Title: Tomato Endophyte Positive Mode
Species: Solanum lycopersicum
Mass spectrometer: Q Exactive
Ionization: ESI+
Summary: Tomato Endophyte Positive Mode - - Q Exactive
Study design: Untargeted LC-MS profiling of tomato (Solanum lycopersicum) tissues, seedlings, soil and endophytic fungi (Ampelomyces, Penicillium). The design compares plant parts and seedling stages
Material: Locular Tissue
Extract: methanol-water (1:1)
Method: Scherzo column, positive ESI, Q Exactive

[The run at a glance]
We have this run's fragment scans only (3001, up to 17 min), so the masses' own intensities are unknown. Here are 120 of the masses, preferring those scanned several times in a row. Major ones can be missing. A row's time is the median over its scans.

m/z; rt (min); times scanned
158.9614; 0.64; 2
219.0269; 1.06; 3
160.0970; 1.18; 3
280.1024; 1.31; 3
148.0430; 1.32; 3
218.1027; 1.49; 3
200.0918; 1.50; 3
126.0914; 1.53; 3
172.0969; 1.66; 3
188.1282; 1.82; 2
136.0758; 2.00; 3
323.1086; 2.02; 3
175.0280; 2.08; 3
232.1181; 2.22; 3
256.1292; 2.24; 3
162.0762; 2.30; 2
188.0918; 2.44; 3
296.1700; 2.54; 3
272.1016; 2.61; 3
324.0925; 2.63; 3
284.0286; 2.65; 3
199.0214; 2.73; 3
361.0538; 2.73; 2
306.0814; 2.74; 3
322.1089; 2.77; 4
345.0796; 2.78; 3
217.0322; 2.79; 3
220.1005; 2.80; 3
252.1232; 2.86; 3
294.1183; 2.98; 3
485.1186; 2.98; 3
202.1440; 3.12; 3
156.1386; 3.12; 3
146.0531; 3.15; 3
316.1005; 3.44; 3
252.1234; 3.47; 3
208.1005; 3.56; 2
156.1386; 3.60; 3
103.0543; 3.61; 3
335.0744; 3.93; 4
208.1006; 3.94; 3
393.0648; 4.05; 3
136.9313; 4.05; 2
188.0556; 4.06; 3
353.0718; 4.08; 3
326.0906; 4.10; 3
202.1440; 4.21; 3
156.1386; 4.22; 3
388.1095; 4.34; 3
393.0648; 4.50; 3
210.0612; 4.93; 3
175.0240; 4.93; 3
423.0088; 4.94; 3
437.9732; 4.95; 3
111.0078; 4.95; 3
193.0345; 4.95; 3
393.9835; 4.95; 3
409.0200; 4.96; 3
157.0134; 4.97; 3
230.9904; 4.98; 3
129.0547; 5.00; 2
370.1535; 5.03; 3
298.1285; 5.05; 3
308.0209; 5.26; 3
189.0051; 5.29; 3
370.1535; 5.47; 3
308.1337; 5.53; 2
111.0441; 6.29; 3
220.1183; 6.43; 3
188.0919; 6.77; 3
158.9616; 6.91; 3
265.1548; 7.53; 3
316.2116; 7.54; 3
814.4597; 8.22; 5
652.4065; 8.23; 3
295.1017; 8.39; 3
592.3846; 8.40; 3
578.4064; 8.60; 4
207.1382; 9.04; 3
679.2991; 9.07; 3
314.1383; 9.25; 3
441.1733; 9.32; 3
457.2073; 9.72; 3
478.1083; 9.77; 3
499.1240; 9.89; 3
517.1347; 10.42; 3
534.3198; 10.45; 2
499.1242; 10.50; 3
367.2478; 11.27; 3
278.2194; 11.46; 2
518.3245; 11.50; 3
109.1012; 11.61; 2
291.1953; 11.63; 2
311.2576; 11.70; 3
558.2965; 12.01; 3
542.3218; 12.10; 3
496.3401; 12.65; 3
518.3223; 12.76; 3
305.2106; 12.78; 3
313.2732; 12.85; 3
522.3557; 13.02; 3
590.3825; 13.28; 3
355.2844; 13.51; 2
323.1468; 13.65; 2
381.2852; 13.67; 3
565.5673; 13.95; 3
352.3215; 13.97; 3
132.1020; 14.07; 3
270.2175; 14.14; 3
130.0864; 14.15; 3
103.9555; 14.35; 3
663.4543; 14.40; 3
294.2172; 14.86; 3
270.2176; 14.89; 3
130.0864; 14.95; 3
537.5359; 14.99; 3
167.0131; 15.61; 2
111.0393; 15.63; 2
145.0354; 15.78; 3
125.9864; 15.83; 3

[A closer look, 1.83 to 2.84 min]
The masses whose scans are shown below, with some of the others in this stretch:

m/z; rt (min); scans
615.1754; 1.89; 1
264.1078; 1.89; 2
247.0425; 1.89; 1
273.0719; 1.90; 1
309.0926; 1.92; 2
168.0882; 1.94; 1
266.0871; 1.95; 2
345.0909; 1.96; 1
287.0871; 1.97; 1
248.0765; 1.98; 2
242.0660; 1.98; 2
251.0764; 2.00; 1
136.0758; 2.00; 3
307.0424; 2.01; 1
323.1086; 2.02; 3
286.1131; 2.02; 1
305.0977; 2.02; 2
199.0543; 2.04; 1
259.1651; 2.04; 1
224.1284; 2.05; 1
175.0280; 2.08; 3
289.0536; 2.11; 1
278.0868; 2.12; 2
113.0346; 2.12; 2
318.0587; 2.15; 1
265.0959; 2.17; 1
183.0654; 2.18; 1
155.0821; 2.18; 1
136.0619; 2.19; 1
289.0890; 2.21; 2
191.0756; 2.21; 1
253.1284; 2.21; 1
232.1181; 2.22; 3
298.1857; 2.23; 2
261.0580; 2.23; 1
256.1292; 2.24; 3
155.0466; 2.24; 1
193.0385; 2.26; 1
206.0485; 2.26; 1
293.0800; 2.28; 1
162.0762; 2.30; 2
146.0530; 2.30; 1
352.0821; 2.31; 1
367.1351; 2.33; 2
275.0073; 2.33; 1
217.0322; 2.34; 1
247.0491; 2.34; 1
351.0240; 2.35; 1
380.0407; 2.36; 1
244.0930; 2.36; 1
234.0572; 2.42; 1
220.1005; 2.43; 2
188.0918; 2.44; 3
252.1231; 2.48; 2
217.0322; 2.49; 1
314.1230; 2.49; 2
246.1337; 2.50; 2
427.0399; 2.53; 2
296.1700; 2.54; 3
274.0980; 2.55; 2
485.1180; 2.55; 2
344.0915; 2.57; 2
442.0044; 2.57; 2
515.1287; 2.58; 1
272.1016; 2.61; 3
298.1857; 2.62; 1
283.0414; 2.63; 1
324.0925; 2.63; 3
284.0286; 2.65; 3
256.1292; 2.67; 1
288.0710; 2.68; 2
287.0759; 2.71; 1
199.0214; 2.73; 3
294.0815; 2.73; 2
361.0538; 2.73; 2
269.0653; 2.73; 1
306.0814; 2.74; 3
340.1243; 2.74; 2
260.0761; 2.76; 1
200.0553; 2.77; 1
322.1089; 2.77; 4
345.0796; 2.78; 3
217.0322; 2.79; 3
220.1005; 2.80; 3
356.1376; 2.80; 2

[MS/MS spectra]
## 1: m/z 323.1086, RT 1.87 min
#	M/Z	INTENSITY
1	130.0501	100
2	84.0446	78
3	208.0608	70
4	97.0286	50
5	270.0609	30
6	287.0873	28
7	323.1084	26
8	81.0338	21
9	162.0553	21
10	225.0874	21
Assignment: Likely formula C11H18N2O9 ([M+H]+, ion C11H19N2O9+). (p = 0.95).
Assigned peaks:
- 81.0338 C5H5O+
- 84.0446 C4H6NO+
- 97.0286 C5H5O2+
- 130.0501 C5H8NO3+ (loss of C6H11NO6)
- 162.0553 C9H8NO2+
- 208.0608 C10H10NO4+
- 225.0874 C10H13N2O4+
- 270.0609 C11H12NO7+ (loss of 2 H2O + NH3)
- 287.0873 C11H15N2O7+ (loss of 2 H2O)
- 323.1084 C11H19N2O9+ precursor

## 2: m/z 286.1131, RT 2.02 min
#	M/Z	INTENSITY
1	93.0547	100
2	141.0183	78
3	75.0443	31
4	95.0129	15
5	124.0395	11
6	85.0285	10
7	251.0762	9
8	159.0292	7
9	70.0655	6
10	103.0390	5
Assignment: Likely formula C9H16O9 ([M+NH4]+, ion C9H20NO9+). (p = 0.99).
Assigned peaks:
- 75.0443 C3H7O2+
- 85.0285 C4H5O2+
- 93.0547 C3H9O3+ (loss of C6H11NO6)
- 95.0129 C5H3O2+
- 103.0390 C4H7O3+ (loss of C5H13NO6)
- 141.0183 C6H5O4+
- 159.0292 C6H7O5+
- 251.0762 C9H15O8+ (loss of H2O + NH3)

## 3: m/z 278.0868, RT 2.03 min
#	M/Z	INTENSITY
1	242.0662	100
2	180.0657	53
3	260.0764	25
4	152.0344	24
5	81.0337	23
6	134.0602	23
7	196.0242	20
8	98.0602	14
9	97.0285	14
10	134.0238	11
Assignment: The ion is C10H16NO8+. (p = 0.96).
Assigned peaks:
- 81.0337 C5H5O+ (loss of C5H11NO7)
- 97.0285 C5H5O2+ (loss of C5H11NO6)
- 98.0602 C5H8NO+ (loss of C5H8O7)
- 134.0238 C7H4NO2+
- 134.0602 C8H8NO+
- 152.0344 C7H6NO3+
- 180.0657 C9H10NO3+
- 196.0242 C8H6NO5+
- 242.0662 C10H12NO6+ (loss of 2 H2O)
- 260.0764 C10H14NO7+ (loss of H2O)

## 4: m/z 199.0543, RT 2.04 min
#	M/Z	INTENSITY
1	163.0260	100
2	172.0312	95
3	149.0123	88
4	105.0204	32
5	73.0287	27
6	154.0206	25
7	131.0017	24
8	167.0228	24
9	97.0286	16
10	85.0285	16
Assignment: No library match. Formula: undetermined. Fragments with one fitting formula: 97.0286 C5H5O2+, 85.0285 C4H5O2+, 73.0287 C3H5O2+.

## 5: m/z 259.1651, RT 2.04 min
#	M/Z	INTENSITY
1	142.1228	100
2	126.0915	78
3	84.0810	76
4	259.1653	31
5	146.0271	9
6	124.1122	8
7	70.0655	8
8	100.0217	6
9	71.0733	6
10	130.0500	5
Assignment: Likely formula C12H22N2O4 ([M+H]+, ion C12H23N2O4+). (p = 0.95).
Assigned peaks:
- 70.0655 C4H8N+ (loss of C8H15NO4)
- 84.0810 C5H10N+ (loss of C7H13NO4)
- 124.1122 C8H14N+ (loss of C4H9NO4)
- 126.0915 C7H12NO+ (loss of C5H11NO3)
- 130.0500 C5H8NO3+ (loss of C7H15NO)
- 142.1228 C8H16NO+ (loss of C4H7NO3)
- 259.1653 C12H23N2O4+ precursor

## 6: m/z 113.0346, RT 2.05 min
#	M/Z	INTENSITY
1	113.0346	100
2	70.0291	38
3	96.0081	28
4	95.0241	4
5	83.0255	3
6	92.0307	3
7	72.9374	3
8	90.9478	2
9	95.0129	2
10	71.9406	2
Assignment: [M+H]+, C4H4N2O2, O=c1cc[nH]c(=O)[nH]1, Uracil [level 2].
Assigned peaks:
- 70.0291 C3H4NO+ (loss of HNCO)
- 95.0241 C4H3N2O+ (loss of H2O)
- 96.0081 C4H2NO2+ (loss of NH3)
- 113.0346 C4H5N2O2+ precursor

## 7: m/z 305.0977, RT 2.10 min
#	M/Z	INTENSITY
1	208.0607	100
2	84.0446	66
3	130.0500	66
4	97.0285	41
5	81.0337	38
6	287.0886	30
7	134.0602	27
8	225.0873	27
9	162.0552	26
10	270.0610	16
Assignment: This mass peaks at the same time as that of scan 1, and together they fit one molecule, C11H18N2O9, as [M+H]+ there and [M+H-H2O]+ here. The ion is then C11H17N2O8+.
Assigned peaks:
- 81.0337 C5H5O+
- 84.0446 C4H6NO+
- 97.0285 C5H5O2+
- 130.0500 C5H8NO3+ (loss of C6H9NO5)
- 134.0602 C8H8NO+ (loss of C3H9NO7)
- 162.0552 C9H8NO2+
- 208.0607 C10H10NO4+
- 225.0873 C10H13N2O4+ (loss of CH4O4)
- 270.0610 C11H12NO7+ (loss of H2O + NH3)
- 287.0886 C11H15N2O7+ (loss of H2O)

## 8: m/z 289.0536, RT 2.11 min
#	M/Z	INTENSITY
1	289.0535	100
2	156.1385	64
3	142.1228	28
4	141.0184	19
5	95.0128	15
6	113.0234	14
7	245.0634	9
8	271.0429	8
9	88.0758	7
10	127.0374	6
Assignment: The ion is C9H14NaO9+. This scan alone may not settle the call.

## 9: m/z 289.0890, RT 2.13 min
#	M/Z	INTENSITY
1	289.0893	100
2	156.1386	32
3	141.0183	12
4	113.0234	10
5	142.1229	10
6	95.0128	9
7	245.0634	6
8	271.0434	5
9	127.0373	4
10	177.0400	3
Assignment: Ion formula probably C10H18NaO8+. This scan alone may not settle the call.

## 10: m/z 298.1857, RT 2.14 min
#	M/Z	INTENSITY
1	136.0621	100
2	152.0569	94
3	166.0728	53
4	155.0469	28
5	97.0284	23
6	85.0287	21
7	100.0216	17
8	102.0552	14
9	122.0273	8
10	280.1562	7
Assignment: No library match. Formula: undetermined. Fragments with one fitting formula: 102.0552 C4H8NO2+, 97.0284 C5H5O2+, 85.0287 C4H5O2+.

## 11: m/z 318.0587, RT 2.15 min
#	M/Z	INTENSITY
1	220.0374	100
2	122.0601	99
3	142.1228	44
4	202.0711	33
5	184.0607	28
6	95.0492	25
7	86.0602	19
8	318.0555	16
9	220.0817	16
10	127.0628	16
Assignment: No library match. Ranked ion formulas (unconfirmed): C8H17NO10P+, score 0.63. If C8H17NO10P+: assigned ions: 220.0817 C8H14NO6+, 220.0374 C7H11NO5P+, 122.0601 C7H8NO+, 95.0492 C6H7O+, 86.0602 C4H8NO+. Losses from the precursor: H3PO4 to 220.0817.

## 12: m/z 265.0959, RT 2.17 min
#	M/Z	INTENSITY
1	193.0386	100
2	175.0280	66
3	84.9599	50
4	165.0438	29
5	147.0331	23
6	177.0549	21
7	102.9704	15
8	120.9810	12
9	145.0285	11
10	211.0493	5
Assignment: Probably not a sample metabolite as such: calcium adduct ion, CaC9H21O6+. (p = 0.94)

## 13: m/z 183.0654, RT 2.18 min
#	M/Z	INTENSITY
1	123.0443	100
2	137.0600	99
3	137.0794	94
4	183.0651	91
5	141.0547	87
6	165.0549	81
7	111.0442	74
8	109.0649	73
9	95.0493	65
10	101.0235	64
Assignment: Likely formula C9H10O4 ([M+H]+, ion C9H11O4+). (p = 0.84).
Assigned peaks:
- 95.0493 C6H7O+ (loss of C3H4O3)
- 101.0235 C4H5O3+ (loss of C5H6O)
- 109.0649 C7H9O+ (loss of C2H2O3)
- 111.0442 C6H7O2+ (loss of C3H4O2)
- 123.0443 C7H7O2+ (loss of C2H4O2)
- 137.0600 C8H9O2+ (loss of CH2O2)
- 141.0547 C7H9O3+ (loss of C2H2O)
- 165.0549 C9H9O3+ (loss of H2O)
- 183.0651 C9H11O4+ precursor

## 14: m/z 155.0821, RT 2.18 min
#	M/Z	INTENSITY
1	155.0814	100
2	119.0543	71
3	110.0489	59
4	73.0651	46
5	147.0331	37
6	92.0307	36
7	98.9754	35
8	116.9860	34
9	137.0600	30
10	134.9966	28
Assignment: The ion is C7H11N2O2+. This scan alone may not settle the call.

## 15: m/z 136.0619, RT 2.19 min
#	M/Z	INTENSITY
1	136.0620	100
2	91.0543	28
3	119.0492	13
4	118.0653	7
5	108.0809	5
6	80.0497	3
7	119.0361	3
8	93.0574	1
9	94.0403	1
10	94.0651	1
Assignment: The ion is C5H6N5+.

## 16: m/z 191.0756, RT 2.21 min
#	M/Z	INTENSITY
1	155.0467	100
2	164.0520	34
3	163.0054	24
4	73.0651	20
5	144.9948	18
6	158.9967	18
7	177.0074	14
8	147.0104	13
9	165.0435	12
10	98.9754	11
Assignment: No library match. Formula: undetermined. Fragments with one fitting formula: 73.0651 C4H9O+.

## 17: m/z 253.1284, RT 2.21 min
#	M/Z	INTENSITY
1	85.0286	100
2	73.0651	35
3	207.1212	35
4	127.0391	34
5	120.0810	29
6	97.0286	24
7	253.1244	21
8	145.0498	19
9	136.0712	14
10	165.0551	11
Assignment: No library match. Formula: undetermined. Losses from the precursor: C6H12O6 to 73.0651. Fragments with one fitting formula: 120.0810 C8H10N+, 73.0651 C4H9O+.

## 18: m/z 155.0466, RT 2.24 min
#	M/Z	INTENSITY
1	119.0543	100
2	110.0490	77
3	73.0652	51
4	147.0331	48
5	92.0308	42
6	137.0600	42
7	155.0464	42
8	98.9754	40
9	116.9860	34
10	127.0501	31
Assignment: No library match. Formula: undetermined. Fragments with one fitting formula: 127.0501 C5H7N2O2+, 73.0652 C4H9O+.

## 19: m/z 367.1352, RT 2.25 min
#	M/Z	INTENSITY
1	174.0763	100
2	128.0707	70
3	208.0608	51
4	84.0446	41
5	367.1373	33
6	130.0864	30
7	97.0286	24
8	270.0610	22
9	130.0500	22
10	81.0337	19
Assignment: Likely formula C13H22N2O10 ([M+H]+, ion C13H23N2O10+). (p = 0.87).
Assigned peaks:
- 81.0337 C5H5O+
- 84.0446 C4H6NO+
- 97.0286 C5H5O2+
- 128.0707 C6H10NO2+
- 130.0500 C5H8NO3+
- 130.0864 C6H12NO2+
- 174.0763 C7H12NO4+ (loss of C6H11NO6)
- 208.0608 C10H10NO4+
- 270.0610 C11H12NO7+
- 367.1373 C13H23N2O10+ precursor
Candidates for C13H22N2O10 [M+H]+, with the chance of each:
- 13% O=C(CCC(NC(=O)C1OC(O)C(O)C(O)C1O)C(=O)O)NCCO (in silico)
- 87% other

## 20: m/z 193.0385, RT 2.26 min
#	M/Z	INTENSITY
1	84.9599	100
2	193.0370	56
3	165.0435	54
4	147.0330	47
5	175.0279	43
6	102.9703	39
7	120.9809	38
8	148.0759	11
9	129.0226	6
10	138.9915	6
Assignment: Probably not a sample metabolite as such: calcium adduct ion, CaC5H13O5+. (p = 0.79)

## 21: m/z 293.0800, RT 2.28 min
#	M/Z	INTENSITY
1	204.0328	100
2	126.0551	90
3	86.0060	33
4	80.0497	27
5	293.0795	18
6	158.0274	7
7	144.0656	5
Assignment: Likely formula C10H16N2O6S ([M+H]+, ion C10H17N2O6S+). (p = 0.79).
Assigned peaks:
- 80.0497 C5H6N+
- 86.0060 C3H4NS+
- 126.0551 C6H8NO2+ (loss of C4H9NO4S)
- 144.0656 C6H10NO3+ (loss of C4H7NO3S)
- 158.0274 C6H8NO2S+ (loss of C4H9NO4)
- 204.0328 C7H10NO4S+ (loss of C3H7NO2)
- 293.0795 C10H17N2O6S+ precursor
Candidates for C10H16N2O6S [M+H]+, with the chance of each:
- 16% NC(CSC1CC(C(=O)O)NC(C(=O)O)C1)C(=O)O (in silico)
- 4% NC(CSC1CC(C(=O)O)NCC1C(=O)O)C(=O)O (in silico)
- 80% other

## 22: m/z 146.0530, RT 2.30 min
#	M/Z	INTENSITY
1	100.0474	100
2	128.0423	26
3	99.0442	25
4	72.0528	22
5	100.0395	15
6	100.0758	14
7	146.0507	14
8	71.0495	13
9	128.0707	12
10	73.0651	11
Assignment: The ion is C6H9O4+. The selected precursor is its M+1 isotope peak.

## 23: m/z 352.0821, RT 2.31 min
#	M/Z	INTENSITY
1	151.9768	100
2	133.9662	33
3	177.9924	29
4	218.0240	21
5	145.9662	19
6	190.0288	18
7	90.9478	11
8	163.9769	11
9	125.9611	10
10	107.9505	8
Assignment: Probably not a sample metabolite as such: iron adduct ion, FeC12H24O8+. (p = 0.87)

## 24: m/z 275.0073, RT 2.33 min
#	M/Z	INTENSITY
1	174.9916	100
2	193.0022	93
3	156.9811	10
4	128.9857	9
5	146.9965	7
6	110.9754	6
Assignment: Reads as metal adduct ion. (p = 0.89)

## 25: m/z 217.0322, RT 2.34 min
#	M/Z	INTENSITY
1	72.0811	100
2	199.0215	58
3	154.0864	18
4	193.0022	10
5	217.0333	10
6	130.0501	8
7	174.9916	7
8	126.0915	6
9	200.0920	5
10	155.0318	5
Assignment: The ion is C6H10NaO7+. This scan alone may not settle the call. Much of the strong signal is not assigned to this ion.

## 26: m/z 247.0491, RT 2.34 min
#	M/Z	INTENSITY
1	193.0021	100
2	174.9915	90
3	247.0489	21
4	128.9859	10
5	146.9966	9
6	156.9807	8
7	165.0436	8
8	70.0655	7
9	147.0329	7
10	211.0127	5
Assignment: Reads as metal adduct ion. (p = 0.75)

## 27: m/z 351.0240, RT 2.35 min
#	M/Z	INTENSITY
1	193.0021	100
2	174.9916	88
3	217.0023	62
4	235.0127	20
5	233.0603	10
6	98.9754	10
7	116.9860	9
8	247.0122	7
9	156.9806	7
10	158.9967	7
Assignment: Reads as metal adduct ion. (p = 0.61)

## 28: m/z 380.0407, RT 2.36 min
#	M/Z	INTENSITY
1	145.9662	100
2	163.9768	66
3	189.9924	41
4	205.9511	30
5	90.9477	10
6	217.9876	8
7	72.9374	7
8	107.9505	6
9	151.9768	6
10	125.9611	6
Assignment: Reads as inorganic or metal-containing ion. (p = 0.80)

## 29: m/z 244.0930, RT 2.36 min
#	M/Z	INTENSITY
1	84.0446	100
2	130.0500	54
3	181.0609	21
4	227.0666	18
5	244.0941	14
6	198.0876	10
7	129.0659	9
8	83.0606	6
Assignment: [M+H]+ of C9H13N3O5, probably gamma-Glutamyl-beta-cyanoalanine, N#CCC(NC(=O)CCC(N)C(=O)O)C(=O)O. (p = 0.74). Class: Carboxylic acids and derivatives.
Assigned peaks:
- 83.0606 C4H7N2+ (loss of C5H7NO5)
- 84.0446 C4H6NO+ (loss of C5H8N2O4)
- 129.0659 C5H9N2O2+ (loss of C4H5NO3)
- 130.0500 C5H8NO3+ (piece *C(=O)CCC(N)C(=O)O)
- 181.0609 C8H9N2O3+ (loss of CH5NO2)
- 198.0876 C8H12N3O3+ (loss of CH2O2)
- 227.0666 C9H11N2O5+ (loss of NH3)
- 244.0941 C9H14N3O5+ precursor
Candidates for C9H13N3O5 [M+H]+, with the chance of each:
- 74% gamma-Glutamyl-beta-cyanoalanine, N#CCC(NC(=O)CCC(N)C(=O)O)C(=O)O
- 26% other

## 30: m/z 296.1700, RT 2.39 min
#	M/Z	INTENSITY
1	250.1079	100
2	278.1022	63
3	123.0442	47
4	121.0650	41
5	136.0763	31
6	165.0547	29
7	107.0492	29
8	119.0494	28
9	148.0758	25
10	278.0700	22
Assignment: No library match. Formula: undetermined. Fragments with one fitting formula: 136.0763 C8H10NO+, 123.0442 C7H7O2+, 121.0650 C8H9O+.

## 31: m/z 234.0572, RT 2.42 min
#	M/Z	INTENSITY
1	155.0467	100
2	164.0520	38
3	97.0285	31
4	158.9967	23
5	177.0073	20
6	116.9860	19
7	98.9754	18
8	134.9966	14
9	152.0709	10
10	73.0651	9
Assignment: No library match. Formula: undetermined. Fragments with one fitting formula: 97.0285 C5H5O2+.

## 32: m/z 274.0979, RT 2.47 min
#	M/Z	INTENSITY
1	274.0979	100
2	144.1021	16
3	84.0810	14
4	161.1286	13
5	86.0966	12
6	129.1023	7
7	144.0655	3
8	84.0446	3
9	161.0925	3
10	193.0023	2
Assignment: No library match. Formula: undetermined. Fragments with one fitting formula: 161.0925 C6H13N2O3+, 129.1023 C6H13N2O+, 84.0810 C5H10N+, 84.0446 C4H6NO+.

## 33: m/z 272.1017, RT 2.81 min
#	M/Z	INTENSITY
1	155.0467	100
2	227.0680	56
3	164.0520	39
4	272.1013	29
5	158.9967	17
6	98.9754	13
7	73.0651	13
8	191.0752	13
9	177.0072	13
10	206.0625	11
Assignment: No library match. Formula: undetermined. Fragments with one fitting formula: 73.0651 C4H9O+.

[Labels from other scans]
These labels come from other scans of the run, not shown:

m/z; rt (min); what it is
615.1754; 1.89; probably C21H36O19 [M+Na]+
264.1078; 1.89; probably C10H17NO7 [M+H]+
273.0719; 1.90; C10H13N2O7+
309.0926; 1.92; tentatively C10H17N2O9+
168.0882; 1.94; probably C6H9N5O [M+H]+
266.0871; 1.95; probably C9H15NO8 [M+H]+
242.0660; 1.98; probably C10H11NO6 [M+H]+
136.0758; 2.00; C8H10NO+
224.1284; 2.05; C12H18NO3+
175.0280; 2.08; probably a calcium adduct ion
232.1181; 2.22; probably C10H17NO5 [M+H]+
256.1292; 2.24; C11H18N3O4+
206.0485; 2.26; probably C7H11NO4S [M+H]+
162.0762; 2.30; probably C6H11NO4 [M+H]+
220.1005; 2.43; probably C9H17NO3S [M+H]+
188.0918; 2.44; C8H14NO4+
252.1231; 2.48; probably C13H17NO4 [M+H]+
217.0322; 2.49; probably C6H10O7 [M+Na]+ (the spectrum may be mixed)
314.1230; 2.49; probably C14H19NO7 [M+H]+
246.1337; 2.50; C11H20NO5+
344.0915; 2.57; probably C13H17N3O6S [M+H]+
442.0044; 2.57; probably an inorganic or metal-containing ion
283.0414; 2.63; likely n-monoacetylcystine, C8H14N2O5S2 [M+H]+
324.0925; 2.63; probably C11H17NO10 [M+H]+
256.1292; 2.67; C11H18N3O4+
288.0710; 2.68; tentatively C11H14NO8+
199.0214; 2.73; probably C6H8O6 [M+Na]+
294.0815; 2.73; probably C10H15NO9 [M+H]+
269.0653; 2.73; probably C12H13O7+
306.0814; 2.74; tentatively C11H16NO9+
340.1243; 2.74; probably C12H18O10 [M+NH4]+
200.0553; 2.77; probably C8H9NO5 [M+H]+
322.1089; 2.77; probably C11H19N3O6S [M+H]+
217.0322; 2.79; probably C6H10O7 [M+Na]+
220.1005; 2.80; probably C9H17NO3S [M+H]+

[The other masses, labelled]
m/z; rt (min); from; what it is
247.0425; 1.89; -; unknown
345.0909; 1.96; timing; probably [M+Na]+ of the molecule that gives 323.1086 (C11H18N2O9)
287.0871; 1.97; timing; probably [M+H-2H2O]+ of the molecule that gives 323.1086 (C11H18N2O9)
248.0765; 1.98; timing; probably [M+H-H2O]+ of the molecule that gives 266.0871 (C9H15NO8)
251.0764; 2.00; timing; probably [M+H-H2O]+ of the molecule that gives 286.1131 (C9H16O9)
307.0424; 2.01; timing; probably [M+K]+ of the molecule that gives 286.1131 (C9H16O9)
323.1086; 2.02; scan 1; probably C11H18N2O9 [M+H]+
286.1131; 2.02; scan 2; probably C9H16O9 [M+NH4]+
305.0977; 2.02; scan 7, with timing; probably [M+H-H2O]+ of the molecule that gives 323.1086 (C11H18N2O9)
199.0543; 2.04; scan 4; unknown
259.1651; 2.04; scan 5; probably C12H22N2O4 [M+H]+
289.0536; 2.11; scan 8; probably C9H14NaO9+
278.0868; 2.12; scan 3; C10H16NO8+
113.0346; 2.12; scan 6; putatively Uracil, C4H4N2O2 [M+H]+
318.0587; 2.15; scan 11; unknown
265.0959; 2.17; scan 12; probably a calcium adduct ion
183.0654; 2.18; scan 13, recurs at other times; probably C9H10O4 [M+H]+ (perhaps background, or a peak's tail)
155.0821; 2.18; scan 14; probably C7H11N2O2+
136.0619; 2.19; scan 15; probably C5H6N5+
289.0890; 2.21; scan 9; tentatively C10H18NaO8+
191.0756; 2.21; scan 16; unknown
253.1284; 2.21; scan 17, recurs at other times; unknown (perhaps background, or a peak's tail)
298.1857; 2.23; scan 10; unknown
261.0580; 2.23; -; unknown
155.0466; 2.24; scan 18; unknown
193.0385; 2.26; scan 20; probably a calcium adduct ion
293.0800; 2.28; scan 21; probably C10H16N2O6S [M+H]+
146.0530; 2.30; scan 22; perhaps an isotope peak of C6H9O4+
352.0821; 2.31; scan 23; probably an iron adduct ion
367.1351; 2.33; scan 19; probably C13H22N2O10 [M+H]+
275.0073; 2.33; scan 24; probably a metal adduct ion
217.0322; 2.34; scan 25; probably C6H10NaO7+ (the spectrum may be mixed)
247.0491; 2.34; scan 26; probably a metal adduct ion
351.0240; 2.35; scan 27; probably a metal adduct ion
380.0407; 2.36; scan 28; probably an inorganic or metal-containing ion
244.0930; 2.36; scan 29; likely gamma-Glutamyl-beta-cyanoalanine, C9H13N3O5 [M+H]+
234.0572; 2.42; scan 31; unknown
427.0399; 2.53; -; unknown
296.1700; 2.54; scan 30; unknown
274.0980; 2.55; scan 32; unknown
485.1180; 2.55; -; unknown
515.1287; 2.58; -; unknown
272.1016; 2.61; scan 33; unknown
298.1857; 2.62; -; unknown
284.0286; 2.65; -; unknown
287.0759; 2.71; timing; probably [M+H-2H2O]+ of the molecule that gives 340.1243 (C12H18O10)
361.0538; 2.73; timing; probably [M+K]+ of the molecule that gives 340.1243 (C12H18O10)
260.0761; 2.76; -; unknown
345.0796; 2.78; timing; probably [M+Na]+ of the molecule that gives 340.1243 (C12H18O10)
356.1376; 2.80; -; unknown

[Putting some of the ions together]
- At 1.95 min, 2 masses probably come from one molecule, C9H15NO8: 266.0871 [M+H]+ and 248.0765 [M+H-H2O]+.
- At 2.02 min, 4 masses probably come from one molecule, C11H18N2O9: 323.1086 [M+H]+, 345.0909 [M+Na]+, 305.0977 [M+H-H2O]+ and 287.0871 [M+H-2H2O]+.
- At 2.02 min, 3 masses probably come from one molecule, C9H16O9: 286.1131 [M+NH4]+, 307.0424 [M+K]+ and 251.0764 [M+H-H2O]+.
- At 2.74 min, 4 masses probably come from one molecule, C12H18O10: 340.1243 [M+NH4]+, 345.0796 [M+Na]+, 361.0538 [M+K]+ and 287.0759 [M+H-2H2O]+.